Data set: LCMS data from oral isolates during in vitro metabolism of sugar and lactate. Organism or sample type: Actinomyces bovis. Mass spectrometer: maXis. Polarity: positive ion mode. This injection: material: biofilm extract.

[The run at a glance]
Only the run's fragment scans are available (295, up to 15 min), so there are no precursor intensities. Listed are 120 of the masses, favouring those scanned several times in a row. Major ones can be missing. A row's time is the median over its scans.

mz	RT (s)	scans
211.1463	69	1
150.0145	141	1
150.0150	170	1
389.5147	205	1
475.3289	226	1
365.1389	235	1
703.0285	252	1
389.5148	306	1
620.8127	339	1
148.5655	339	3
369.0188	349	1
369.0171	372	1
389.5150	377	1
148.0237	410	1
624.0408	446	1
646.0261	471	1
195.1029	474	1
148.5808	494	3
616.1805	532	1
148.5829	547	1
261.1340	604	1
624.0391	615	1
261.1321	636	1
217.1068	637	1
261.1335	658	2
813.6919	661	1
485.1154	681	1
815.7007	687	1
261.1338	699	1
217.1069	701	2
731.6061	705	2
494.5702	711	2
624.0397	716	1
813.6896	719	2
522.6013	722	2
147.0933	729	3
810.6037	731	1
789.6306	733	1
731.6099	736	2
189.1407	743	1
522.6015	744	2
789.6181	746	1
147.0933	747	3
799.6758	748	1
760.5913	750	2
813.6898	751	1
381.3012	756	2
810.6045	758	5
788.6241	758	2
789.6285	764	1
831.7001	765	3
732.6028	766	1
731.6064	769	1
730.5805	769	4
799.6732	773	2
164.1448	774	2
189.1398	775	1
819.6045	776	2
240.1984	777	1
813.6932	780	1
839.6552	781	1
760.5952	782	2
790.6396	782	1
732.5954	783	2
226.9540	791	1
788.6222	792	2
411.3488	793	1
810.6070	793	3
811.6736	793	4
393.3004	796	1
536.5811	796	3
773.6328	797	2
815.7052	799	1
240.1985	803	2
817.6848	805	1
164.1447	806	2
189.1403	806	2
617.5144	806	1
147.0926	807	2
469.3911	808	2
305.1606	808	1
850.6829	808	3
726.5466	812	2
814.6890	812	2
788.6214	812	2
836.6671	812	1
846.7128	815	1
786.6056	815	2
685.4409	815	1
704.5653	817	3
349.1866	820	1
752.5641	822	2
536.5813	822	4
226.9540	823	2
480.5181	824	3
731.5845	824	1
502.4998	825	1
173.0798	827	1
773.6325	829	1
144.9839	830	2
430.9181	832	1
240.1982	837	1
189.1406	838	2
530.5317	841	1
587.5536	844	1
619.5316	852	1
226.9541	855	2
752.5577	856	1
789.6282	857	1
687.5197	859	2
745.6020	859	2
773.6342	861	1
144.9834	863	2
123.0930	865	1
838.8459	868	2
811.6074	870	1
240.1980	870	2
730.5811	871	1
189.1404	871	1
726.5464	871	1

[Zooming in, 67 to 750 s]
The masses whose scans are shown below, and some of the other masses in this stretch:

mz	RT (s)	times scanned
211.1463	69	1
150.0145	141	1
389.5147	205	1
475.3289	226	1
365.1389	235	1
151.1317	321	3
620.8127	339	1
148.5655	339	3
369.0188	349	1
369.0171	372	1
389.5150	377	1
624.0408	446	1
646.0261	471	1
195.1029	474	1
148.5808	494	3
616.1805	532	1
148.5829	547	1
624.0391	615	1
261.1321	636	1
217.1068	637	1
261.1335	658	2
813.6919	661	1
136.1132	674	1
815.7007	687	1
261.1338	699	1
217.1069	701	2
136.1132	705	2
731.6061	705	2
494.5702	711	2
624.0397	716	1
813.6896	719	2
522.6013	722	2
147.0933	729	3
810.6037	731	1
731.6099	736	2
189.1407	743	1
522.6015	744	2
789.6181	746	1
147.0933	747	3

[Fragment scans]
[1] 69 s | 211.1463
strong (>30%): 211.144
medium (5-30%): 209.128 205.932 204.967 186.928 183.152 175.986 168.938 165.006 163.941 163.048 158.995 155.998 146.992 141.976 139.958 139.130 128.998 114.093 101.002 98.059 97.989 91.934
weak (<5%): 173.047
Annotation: Ion formula probably C11H19N2O2+. A better scan would help confirm this.

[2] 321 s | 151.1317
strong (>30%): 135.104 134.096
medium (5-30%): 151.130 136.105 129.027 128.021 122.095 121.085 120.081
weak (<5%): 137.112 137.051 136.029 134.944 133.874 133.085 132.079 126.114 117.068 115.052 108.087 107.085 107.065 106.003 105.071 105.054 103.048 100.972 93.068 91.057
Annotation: Ion formula probably C10H16N+. What was isolated is the M+1 isotope of that ion. Estimated probability 0.86.

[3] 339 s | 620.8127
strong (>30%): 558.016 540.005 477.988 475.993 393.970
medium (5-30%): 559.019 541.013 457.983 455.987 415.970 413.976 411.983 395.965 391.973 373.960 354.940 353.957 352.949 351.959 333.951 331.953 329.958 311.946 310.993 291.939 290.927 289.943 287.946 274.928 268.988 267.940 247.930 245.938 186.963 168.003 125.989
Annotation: Reads as inorganic or metal-containing ion. Estimated probability 0.80.

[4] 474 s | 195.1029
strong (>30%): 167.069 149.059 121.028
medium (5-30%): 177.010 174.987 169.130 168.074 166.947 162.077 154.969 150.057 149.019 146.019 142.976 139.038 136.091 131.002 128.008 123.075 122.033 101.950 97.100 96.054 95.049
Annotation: Likely formula C11H14O3 ([M+H]+, ion C11H15O3+). Estimated probability 0.90.
Peaks: 167.069 = C9H11O3+ (loss of C2H4); 149.059 = C9H9O2+ (loss of C2H6O); 139.038 = C7H7O3+ (loss of C4H8); 121.028 = C7H5O2+ (loss of C4H10O); 97.100 = C7H13+ (loss of C4H2O3); 95.049 = C6H7O+
Chance of each structure for C11H14O3 [M+H]+: Butyl paraben, CCCCOC(=O)c1ccc(O)cc1: 24%; Ethyl 4-ethoxybenzoate, CCOC(=O)c1ccc(OCC)cc1: 9%; something else: 67%

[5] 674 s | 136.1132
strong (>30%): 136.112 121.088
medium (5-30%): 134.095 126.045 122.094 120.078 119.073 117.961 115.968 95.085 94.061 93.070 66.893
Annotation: The ion is C9H14N+. A better scan would help confirm this. Estimated probability 0.91.
Peaks: 136.112 = precursor; 122.094 = C8H12N+ (loss of CH2); 95.085 = C7H11+ (loss of C2H3N); 93.070 = C7H9+ (loss of C2H5N)

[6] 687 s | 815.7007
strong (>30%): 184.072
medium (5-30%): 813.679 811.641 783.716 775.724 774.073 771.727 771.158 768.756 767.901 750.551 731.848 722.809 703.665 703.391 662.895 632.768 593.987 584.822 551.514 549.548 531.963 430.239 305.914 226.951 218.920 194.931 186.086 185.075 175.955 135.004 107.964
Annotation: SM 42:1;O2, C47H95N2O6P, [M+H]+; sphingomyelin by its class-specific fragments. Sum composition; the individual chains are not resolved.
Peaks: 551.514 = C34H67N2O3+; 186.086 = C5H17NO4P+; 184.072 = C5H15NO4P+

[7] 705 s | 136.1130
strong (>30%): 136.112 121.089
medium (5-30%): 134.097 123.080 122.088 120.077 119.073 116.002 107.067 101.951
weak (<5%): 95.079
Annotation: The ion is C9H14N+. A better scan would help confirm this.

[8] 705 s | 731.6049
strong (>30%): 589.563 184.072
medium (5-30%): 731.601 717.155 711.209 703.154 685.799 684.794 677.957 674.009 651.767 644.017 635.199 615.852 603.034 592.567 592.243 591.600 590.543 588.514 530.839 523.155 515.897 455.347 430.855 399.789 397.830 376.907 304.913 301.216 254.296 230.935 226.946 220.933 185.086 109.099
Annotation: Level 3: SM 36:1;O2 | C41H83N2O6P | [M+H]+. Sum composition; the individual chains are not resolved.
Peaks: 731.601 = precursor; 592.567 = C38H74NO3+; 301.216 = C20H29O2+; 184.072 = C5H15NO4P+

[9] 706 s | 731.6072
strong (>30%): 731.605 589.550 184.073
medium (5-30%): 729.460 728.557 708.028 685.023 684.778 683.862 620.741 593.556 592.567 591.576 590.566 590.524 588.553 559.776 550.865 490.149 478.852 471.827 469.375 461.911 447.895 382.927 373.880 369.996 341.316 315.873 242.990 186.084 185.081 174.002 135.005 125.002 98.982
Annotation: Lipid: SM 36:1;O2 (C41H83N2O6P, [M+H]+).
Peaks: 731.605 = precursor; 592.567 = C38H74NO3+; 590.566 = C35H77NO3P+; 590.524 = C34H73NO4P+; 184.073 = C5H15NO4P+; 98.982 = H4O4P+

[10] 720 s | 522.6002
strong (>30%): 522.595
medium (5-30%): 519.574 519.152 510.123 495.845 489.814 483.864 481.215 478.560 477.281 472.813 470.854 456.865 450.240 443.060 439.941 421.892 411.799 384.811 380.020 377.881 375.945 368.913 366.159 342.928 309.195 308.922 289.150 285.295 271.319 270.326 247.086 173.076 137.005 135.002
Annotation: Ion formula probably C36H76N+. A better scan would help confirm this. Some main peaks are unassigned, so the spectrum may be mixed.

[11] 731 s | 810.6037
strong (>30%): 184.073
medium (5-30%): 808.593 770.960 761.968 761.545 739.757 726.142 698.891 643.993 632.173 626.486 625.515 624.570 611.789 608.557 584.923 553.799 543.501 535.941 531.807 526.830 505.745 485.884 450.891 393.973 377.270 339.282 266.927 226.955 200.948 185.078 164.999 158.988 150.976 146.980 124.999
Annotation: Likely formula C46H84NO8P ([M+H]+, ion C46H85NO8P+). Estimated probability 0.77. Class: Glycerophospholipids.
Peaks: 761.545 = C45H78O7P+; 626.486 = C36H69NO5P+; 624.570 = C42H74NO2+; 184.073 = C5H15NO4P+; 124.999 = C2H6O4P+

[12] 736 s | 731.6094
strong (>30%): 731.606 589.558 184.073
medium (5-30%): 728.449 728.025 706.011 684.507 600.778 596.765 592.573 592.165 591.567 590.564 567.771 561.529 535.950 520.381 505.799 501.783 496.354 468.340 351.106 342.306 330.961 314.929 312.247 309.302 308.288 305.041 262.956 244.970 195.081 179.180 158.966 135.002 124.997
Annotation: Lipid: SM 36:1;O2 (C41H83N2O6P, [M+H]+).
Peaks: 731.606 = precursor; 468.340 = C23H51NO6P+; 195.081 = C14H11O+; 179.180 = C13H23+; 124.997 = C4HN2O3+

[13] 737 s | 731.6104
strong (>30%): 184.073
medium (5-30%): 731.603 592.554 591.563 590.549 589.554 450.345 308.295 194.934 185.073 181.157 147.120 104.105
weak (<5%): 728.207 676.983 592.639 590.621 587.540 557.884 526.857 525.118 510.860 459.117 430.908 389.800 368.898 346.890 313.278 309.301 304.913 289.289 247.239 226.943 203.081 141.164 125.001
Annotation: Level 3: SM 36:1;O2 | C41H83N2O6P | [M+H]+. Sum composition; the individual chains are not resolved.
Peaks: 731.603 = precursor; 592.639 = C40H82NO+; 590.549 = C38H72NO3+; 308.295 = C20H38NO+; 184.073 = C5H15NO4P+; 181.157 = C12H21O+; 141.164 = C10H21+; 125.001 = C2H6O4P+

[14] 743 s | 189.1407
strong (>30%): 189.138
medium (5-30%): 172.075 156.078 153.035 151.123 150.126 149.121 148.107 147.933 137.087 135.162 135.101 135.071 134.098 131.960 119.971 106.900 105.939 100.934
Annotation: The ion is C12H17N2+. A better scan would help confirm this.

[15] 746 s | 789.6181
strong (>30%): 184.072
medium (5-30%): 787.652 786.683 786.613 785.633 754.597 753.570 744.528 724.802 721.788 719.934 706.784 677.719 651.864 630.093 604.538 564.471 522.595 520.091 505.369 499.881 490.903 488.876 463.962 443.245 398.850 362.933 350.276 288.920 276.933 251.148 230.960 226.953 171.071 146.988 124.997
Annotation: Ion formula probably C43H86N2O8P+.
Peaks: 564.471 = C31H67NO5P+; 522.595 = C36H76N+; 184.072 = C5H15NO4P+; 124.997 = C4HN2O3+

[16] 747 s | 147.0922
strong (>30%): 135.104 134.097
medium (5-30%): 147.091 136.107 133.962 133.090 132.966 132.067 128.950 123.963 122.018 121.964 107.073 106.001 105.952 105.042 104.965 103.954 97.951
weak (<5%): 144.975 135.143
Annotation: Ion formula probably C9H11N2+. The call may need more than this one scan. Some main peaks are unassigned, so the spectrum may be mixed.

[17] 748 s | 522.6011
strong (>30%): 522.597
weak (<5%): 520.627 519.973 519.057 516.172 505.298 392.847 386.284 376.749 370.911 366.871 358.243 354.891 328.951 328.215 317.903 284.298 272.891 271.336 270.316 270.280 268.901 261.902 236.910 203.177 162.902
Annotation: Ion formula probably C36H76N+. A better scan would help confirm this.

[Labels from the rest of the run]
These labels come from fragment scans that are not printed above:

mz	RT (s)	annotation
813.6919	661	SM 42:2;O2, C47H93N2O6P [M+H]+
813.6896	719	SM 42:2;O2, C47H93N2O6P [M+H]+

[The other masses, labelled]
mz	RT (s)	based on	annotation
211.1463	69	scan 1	tentatively C11H19N2O2+
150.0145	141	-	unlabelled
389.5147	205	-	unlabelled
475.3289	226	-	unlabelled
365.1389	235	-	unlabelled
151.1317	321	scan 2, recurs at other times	perhaps an isotope peak of C10H16N+ (perhaps background, or a peak's tail)
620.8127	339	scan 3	probably an inorganic or metal-containing ion
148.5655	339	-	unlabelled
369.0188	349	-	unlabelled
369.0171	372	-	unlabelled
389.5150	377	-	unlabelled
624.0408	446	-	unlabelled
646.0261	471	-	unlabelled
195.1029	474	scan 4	probably C11H14O3 [M+H]+
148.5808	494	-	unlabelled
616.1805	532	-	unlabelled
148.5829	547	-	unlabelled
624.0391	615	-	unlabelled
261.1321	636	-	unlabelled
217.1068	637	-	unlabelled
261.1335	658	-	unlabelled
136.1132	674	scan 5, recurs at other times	probably C9H14N+ (perhaps background, or a peak's tail)
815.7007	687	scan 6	SM 42:1;O2, C47H95N2O6P [M+H]+
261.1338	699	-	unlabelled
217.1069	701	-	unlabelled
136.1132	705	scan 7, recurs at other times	probably C9H14N+ (perhaps background, or a peak's tail)
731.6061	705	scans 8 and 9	SM 36:1;O2, C41H83N2O6P [M+H]+
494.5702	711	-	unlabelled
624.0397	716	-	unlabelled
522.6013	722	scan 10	tentatively C36H76N+ (the spectrum may be mixed)
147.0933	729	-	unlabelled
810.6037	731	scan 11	probably C46H84NO8P [M+H]+
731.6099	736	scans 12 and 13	SM 36:1;O2, C41H83N2O6P [M+H]+
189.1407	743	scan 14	probably C12H17N2+
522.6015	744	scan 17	tentatively C36H76N+
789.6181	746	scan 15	tentatively C43H86N2O8P+
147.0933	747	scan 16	tentatively C9H11N2+ (the spectrum may be mixed)